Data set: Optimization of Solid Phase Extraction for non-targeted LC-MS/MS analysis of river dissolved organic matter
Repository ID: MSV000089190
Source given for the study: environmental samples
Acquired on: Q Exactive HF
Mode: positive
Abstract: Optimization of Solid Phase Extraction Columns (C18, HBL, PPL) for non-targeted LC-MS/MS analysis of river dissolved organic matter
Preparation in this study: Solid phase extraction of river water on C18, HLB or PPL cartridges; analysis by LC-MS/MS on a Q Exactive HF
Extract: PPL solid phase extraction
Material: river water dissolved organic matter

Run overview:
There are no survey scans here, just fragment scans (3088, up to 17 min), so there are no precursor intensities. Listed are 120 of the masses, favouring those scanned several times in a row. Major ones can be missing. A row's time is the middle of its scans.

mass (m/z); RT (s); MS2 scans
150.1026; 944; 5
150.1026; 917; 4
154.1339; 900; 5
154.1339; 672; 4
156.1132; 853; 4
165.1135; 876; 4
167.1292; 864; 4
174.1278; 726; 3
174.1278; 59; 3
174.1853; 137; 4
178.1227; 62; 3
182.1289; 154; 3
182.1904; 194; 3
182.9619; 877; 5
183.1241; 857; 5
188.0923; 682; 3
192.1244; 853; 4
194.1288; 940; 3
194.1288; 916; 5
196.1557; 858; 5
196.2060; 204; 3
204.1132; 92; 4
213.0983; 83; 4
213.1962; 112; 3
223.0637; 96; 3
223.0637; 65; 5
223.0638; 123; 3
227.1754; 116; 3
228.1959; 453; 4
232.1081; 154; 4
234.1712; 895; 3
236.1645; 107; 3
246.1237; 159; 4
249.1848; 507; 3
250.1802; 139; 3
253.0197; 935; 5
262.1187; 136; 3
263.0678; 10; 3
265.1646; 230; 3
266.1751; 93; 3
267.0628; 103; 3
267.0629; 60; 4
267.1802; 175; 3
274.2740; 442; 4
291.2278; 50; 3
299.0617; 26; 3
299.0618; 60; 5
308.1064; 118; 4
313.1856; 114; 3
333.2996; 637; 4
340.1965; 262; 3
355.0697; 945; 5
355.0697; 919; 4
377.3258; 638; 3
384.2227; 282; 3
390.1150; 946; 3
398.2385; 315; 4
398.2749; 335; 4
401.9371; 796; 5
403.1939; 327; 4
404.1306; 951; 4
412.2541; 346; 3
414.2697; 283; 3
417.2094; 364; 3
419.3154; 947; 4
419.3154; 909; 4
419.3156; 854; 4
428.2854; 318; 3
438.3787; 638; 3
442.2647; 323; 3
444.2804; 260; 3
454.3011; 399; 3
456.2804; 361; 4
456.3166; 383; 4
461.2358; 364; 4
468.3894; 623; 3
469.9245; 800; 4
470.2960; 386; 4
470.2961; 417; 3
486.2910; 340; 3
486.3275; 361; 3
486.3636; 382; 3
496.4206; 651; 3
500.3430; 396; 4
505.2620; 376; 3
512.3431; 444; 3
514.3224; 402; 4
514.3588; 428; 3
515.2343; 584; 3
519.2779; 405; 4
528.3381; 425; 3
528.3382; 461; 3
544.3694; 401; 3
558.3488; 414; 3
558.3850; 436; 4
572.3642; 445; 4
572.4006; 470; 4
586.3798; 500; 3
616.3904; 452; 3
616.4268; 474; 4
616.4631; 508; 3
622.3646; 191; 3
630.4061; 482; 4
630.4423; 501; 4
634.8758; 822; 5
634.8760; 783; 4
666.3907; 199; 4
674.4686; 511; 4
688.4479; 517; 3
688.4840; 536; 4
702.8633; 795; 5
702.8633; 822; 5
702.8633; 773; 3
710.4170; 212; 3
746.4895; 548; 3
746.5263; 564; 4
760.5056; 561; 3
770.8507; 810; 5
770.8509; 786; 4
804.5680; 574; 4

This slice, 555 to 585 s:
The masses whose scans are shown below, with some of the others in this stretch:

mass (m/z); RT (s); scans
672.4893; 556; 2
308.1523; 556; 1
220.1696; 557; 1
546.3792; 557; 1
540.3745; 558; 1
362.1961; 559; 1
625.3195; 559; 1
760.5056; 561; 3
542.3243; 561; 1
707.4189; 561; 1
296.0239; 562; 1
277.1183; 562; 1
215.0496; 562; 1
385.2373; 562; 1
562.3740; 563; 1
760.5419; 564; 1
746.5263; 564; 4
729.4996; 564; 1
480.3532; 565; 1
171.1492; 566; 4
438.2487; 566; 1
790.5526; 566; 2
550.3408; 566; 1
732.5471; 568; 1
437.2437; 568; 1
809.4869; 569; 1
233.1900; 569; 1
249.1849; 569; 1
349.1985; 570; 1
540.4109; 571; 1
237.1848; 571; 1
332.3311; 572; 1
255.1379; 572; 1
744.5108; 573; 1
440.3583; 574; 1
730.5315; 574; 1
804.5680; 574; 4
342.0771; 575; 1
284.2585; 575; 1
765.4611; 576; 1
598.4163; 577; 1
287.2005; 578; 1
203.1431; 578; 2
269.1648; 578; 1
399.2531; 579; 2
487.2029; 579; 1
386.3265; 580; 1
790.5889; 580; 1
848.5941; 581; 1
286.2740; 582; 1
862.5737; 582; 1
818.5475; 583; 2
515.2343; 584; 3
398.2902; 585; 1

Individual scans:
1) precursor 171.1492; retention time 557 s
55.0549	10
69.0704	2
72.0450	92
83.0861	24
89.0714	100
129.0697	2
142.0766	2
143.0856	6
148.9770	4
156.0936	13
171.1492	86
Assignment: Assigned product ions: 89.0714 C3H9N2O+, 83.0861 C6H11+, 72.0450 C3H6NO+, 55.0549 C4H7+. Likely formula C9H18N2O ([M+H]+, ion C9H19N2O+).
Ranked candidates for C9H18N2O [M+H]+:
3-Cyclohexyl-1,1-dimethylurea, CN(C)C(=O)NC1CCCCC1 24%
other 76%

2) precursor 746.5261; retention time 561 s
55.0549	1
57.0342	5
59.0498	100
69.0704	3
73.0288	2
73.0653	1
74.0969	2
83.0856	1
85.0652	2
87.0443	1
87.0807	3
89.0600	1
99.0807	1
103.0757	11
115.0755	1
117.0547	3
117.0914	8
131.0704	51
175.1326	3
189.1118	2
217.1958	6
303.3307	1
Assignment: Assigned product ions: 131.0704 C6H11O3+, 59.0498 C3H7O+. Likely formula C36H72O14 ([M+NH4]+, ion C36H76NO14+). Likely class: Organooxygen compounds.
Ranked candidates for C36H72O14 [M+NH4]+:
CC(O)COC(C)COC(C)COC(C)COC(C)COC(C)COC(C)COC(C)COC(C)COC(C)COC(C)COCCC(=O)O 16%
other 84%

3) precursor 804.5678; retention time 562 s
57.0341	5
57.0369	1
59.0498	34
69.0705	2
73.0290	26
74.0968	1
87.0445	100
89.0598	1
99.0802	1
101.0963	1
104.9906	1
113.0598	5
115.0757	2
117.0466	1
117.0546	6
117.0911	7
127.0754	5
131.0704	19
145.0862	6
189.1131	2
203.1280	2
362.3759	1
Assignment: Fragments with one fitting formula: 131.0704 C6H11O3+, 117.0911 C6H13O2+, 117.0546 C5H9O3+, 87.0445 C4H7O2+, 73.0290 C3H5O2+.

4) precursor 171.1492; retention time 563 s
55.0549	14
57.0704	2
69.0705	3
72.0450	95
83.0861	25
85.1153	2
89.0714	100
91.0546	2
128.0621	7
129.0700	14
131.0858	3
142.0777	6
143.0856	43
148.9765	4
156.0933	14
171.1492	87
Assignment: Assigned product ions: 89.0714 C3H9N2O+, 83.0861 C6H11+, 72.0450 C3H6NO+, 55.0549 C4H7+. Likely formula C9H18N2O ([M+H]+, ion C9H19N2O+).
Ranked candidates for C9H18N2O [M+H]+:
3-Cyclohexyl-1,1-dimethylurea, CN(C)C(=O)NC1CCCCC1 24%
other 76%

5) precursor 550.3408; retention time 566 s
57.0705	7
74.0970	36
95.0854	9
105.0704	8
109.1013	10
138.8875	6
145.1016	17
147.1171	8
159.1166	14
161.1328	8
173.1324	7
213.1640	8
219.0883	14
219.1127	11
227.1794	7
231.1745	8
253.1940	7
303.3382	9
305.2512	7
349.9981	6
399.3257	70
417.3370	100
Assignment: Fragments: 159.1166 C12H15+, 145.1016 C11H13+. Tentative composition C27H52NO8S+.

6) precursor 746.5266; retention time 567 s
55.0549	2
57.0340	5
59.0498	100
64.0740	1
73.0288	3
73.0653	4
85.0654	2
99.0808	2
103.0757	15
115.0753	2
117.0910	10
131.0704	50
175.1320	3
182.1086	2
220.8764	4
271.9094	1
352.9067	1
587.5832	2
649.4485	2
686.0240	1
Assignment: Fragments: 131.0704 C6H11O3+, 117.0910 C6H13O2+, 103.0757 C5H11O2+, 73.0653 C4H9O+, 59.0498 C3H7O+, 57.0340 C3H5O+. Likely formula C36H72O14 ([M+NH4]+, ion C36H76NO14+).
Ranked candidates for C36H72O14 [M+NH4]+:
CC(O)COC(C)COC(C)COC(C)COC(C)COC(C)COC(C)COC(C)COC(C)COC(C)COC(C)COCCC(=O)O 16%
other 84%

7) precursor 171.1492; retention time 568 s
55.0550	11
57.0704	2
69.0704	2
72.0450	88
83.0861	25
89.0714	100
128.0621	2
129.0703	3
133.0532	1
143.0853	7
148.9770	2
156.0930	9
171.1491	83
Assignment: Peaks explained: 89.0714 C3H9N2O+, 83.0861 C6H11+, 72.0450 C3H6NO+. Likely formula C9H18N2O ([M+H]+, ion C9H19N2O+).
Ranked candidates for C9H18N2O [M+H]+:
3-Cyclohexyl-1,1-dimethylurea, CN(C)C(=O)NC1CCCCC1 24%
other 76%

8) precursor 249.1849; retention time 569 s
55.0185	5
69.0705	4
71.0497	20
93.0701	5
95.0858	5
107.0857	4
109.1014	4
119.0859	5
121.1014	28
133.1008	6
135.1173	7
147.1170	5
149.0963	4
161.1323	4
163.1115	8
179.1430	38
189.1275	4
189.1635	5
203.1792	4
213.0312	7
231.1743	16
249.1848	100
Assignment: Assigned ions: 231.1743 C16H23O+, 179.1430 C12H19O+, 121.1014 C9H13+, 71.0497 C4H7O+. The ion is C16H25O2+.

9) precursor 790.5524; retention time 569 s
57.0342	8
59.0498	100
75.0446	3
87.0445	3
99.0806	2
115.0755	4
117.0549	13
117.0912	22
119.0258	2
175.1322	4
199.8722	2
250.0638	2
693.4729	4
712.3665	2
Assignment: Fragments with one fitting formula: 117.0912 C6H13O2+, 117.0549 C5H9O3+.

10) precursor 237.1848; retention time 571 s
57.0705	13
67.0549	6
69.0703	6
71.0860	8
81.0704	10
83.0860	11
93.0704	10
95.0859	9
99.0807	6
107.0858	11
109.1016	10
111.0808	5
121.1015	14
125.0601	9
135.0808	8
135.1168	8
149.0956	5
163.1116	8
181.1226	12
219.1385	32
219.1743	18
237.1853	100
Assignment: Precursor loses H2O to 219.1743, C4H8 to 181.1226. Fragment formulas: 219.1743 C15H23O+, 121.1015 C9H13+. The ion is C15H25O2+.
Ranked candidates for C15H24O2 [M+H]+:
Geranyl tiglate, CC=C(C)C(=O)OCC=C(C)CCC=C(C)C 17%
3,7-dimethylocta-2,4,6-trienyl 3-methylbutanoate, CC(C)=CC=CC(C)=CCOC(=O)CC(C)C 4%
other 79%

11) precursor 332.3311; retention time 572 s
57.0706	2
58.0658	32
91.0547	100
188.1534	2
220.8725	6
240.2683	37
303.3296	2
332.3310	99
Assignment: Assigned ions: 240.2683 C16H34N+, 91.0547 C7H7+, 58.0658 C3H8N+. [M]+ of C23H42N: Benzyl-dimethyl-tetradecylammonium, CCCCCCCCCCCCCC[N+](C)(C)Cc1ccccc1, or an isomer much like it. Likely class: Benzene and substituted derivatives.

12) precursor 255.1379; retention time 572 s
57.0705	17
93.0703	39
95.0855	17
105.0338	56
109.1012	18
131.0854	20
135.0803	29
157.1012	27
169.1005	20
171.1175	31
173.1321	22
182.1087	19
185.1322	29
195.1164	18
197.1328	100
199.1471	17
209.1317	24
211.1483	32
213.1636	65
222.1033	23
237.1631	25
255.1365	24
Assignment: Precursor loses CO2 to 211.1483, CH2O2 to 209.1317, C2H4O2 to 195.1164. Tentative composition C17H19O2+. The call may need more than this one scan.

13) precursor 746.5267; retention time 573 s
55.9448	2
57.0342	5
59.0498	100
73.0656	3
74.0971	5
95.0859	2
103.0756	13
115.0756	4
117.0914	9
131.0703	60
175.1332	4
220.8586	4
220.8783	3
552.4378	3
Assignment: Assigned product ions: 131.0703 C6H11O3+, 117.0914 C6H13O2+, 103.0756 C5H11O2+, 59.0498 C3H7O+. Likely formula C36H72O14 ([M+NH4]+, ion C36H76NO14+). Likely class: Organooxygen compounds.
Ranked candidates for C36H72O14 [M+NH4]+:
CC(O)COC(C)COC(C)COC(C)COC(C)COC(C)COC(C)COC(C)COC(C)COC(C)COC(C)COCCC(=O)O 16%
other 84%

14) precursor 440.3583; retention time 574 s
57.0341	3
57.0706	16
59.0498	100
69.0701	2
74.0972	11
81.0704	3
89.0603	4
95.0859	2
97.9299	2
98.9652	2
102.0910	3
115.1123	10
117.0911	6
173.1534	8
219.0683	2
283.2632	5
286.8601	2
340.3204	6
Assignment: Peaks explained: 173.1534 C10H21O2+, 115.1123 C7H15O+, 59.0498 C3H7O+, 57.0706 C4H9+. Likely formula C22H46O7 ([M+NH4]+, ion C22H50NO7+). Likely class: Organooxygen compounds.
Ranked candidates for C22H46O7 [M+NH4]+:
CCCCOCC(C)OCC(C)OCC(C)OCC(C)OCC(C)OCC(C)O 44%
CCCCOC(C)COC(C)COC(C)COC(C)COC(C)COC(C)CO 14%
CC(C)COC(C)COC(C)COC(C)COC(C)COC(C)COC(C)CO 5%
other 37%

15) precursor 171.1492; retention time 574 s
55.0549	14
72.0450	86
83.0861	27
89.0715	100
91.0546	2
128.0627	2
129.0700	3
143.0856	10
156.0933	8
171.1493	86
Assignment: Assigned ions: 89.0715 C3H9N2O+, 83.0861 C6H11+, 72.0450 C3H6NO+. Likely formula C9H18N2O ([M+H]+, ion C9H19N2O+).
Ranked candidates for C9H18N2O [M+H]+:
3-Cyclohexyl-1,1-dimethylurea, CN(C)C(=O)NC1CCCCC1 24%
other 76%

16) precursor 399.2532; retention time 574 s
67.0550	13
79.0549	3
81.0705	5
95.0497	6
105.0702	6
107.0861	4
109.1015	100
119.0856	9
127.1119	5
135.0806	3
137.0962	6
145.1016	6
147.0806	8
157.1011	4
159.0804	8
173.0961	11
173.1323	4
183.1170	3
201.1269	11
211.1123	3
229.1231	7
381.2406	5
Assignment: Assigned product ions: 201.1269 C14H17O+, 173.0961 C12H13O+, 159.0804 C11H11O+, 119.0856 C9H11+, 109.1015 C8H13+, 67.0550 C5H7+. The ion is C25H35O4+. Likely class: Prenol lipids.

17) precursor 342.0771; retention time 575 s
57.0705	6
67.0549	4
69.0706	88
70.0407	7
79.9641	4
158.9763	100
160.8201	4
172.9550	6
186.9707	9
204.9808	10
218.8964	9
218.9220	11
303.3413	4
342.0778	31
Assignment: Assigned ions: 158.9763 C7H5Cl2+, 69.0706 C5H9+. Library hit: Propiconazole; C15H17Cl2N3O2; [M+H]+; c1cc(C2(Cn3cncn3)OCC(CCC)O2)c(Cl)cc1Cl.

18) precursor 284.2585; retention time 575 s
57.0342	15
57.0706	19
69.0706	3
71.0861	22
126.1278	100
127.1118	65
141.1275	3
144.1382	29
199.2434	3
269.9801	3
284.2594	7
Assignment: Peaks explained: 127.1118 C8H15O+, 126.1278 C8H16N+. Likely formula C17H33NO2 ([M+H]+, ion C17H34NO2+).

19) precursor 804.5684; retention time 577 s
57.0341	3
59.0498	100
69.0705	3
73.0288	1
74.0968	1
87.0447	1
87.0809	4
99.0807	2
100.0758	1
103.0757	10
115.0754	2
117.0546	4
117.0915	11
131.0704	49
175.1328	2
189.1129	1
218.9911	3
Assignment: Assigned ions: 131.0704 C6H11O3+, 117.0915 C6H13O2+, 59.0498 C3H7O+. Tentative composition C39H82NO15+.
Ranked candidates for C39H78O15 [M+NH4]+:
CC(O)COC(C)COC(C)COC(C)COC(C)COC(C)COC(C)COC(C)COC(C)COC(C)COC(C)COC(C)COC(C)C(=O)O (in silico) 11%
CC(O)COC(C)COC(C)COC(C)COC(C)COC(C)COC(C)COC(C)COC(C)COC(C)COC(C)COC(C)COCCC(=O)O 6%
other 83%

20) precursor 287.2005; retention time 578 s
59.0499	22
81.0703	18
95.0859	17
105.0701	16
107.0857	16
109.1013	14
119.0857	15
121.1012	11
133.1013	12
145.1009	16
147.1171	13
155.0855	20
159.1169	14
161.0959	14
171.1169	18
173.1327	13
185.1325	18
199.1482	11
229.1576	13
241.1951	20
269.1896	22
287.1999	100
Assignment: Fragment formulas: 269.1896 C19H25O+, 59.0499 C3H7O+. The ion is C19H27O2+.

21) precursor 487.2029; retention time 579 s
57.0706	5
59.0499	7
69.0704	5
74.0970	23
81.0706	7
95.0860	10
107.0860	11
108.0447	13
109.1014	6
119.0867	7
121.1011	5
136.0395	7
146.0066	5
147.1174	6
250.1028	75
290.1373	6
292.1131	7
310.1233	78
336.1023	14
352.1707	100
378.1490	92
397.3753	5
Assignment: Fragment formulas: 378.1490 C26H20NO2+, 336.1023 C23H14NO2+, 310.1233 C22H16NO+, 250.1028 C17H13FN+, 95.0860 C7H11+, 74.0970 C4H12N+. Likely formula C29H27FN2O4 ([M+H]+, ion C29H28FN2O4+).
Ranked candidates for C29H27FN2O4 [M+H]+:
CC(C)c1c(C(=O)Nc2ccc(O)cc2)c(-c2ccccc2)c(-c2ccc(F)cc2)n1CCC(=O)O (in silico) 22%
other 78%

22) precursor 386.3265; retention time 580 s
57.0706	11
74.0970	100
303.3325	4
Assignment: Assigned ions: 74.0970 C4H12N+, 57.0706 C4H9+. The ion is C22H44NO4+.

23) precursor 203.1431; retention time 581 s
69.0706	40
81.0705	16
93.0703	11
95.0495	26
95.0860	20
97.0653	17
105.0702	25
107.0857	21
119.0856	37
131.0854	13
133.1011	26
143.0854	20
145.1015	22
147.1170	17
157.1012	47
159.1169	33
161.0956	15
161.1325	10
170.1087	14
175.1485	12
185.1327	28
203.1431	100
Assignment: Peaks explained: 159.1169 C12H15+, 157.1012 C12H13+, 119.0856 C9H11+, 69.0706 C5H9+. The ion is C14H19O+.

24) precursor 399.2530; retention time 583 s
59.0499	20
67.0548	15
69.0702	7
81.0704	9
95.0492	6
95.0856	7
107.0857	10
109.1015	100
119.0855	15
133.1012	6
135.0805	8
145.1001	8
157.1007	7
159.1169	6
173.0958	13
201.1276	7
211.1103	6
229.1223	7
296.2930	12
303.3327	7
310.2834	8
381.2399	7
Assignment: The ion is C25H35O4+.

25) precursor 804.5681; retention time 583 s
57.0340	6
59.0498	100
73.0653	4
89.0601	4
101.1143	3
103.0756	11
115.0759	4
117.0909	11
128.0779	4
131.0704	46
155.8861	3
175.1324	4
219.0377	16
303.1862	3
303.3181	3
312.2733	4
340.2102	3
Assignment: Fragments: 131.0704 C6H11O3+, 103.0756 C5H11O2+, 59.0498 C3H7O+. Tentative composition C39H82NO15+.
Ranked candidates for C39H78O15 [M+NH4]+:
CC(O)COC(C)COC(C)COC(C)COC(C)COC(C)COC(C)COC(C)COC(C)COC(C)COC(C)COC(C)COC(C)C(=O)O (in silico) 11%
CC(O)COC(C)COC(C)COC(C)COC(C)COC(C)COC(C)COC(C)COC(C)COC(C)COC(C)COC(C)COCCC(=O)O 6%
other 83%

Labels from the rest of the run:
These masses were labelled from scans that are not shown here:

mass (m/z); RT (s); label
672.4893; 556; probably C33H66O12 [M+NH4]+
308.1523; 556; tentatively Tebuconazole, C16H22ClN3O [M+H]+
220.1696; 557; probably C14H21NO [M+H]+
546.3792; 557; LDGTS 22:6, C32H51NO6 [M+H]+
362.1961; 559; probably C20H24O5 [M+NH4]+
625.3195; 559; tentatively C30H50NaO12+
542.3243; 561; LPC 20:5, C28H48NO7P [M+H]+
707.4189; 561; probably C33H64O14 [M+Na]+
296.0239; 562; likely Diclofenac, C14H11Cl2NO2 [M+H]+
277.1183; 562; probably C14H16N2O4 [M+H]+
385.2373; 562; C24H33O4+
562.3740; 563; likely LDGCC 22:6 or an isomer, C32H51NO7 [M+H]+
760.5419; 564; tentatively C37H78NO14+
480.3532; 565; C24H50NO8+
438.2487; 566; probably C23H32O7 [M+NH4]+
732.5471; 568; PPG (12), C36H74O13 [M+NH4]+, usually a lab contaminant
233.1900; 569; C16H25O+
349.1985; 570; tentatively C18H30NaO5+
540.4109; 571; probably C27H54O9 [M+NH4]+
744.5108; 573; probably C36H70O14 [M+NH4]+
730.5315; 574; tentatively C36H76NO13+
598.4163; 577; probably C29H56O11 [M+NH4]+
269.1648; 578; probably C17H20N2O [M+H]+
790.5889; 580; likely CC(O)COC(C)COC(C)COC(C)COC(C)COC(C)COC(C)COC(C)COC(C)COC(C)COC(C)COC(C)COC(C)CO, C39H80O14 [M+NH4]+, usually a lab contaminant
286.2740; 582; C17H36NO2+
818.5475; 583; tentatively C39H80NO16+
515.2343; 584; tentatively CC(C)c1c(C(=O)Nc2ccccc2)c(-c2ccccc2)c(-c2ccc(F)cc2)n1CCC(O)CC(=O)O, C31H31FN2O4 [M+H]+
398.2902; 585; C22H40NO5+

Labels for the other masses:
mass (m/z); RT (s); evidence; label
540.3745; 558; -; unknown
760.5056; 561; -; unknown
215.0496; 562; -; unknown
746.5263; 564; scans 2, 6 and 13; probably C36H72O14 [M+NH4]+
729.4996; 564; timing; probably [M+H]+ of the molecule that gives 746.5263 (C36H72O14)
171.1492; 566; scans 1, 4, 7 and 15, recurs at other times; probably C9H18N2O [M+H]+ (perhaps background, or a peak's tail)
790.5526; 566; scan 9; unknown
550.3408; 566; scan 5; tentatively C27H52NO8S+
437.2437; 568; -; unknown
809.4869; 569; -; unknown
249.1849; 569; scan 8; C16H25O2+
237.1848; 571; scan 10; C15H25O2+
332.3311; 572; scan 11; Benzyl-dimethyl-tetradecylammonium or an isomer, C23H42N [M]+, usually a lab contaminant
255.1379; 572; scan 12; tentatively C17H19O2+
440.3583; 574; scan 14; probably C22H46O7 [M+NH4]+, in a PEG-type series, so probably a contaminant
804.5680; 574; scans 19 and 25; tentatively C39H82NO15+
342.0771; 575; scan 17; putatively Propiconazole, C15H17Cl2N3O2 [M+H]+
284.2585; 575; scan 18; probably C17H33NO2 [M+H]+
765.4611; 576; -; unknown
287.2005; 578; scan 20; C19H27O2+
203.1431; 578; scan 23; C14H19O+
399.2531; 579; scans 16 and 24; C25H35O4+
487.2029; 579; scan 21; probably C29H27FN2O4 [M+H]+
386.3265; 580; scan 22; C22H44NO4+
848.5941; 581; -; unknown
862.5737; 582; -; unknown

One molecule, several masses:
- At 564 s, 2 masses probably come from one molecule, C36H72O14: 746.5263 [M+NH4]+ and 729.4996 [M+H]+.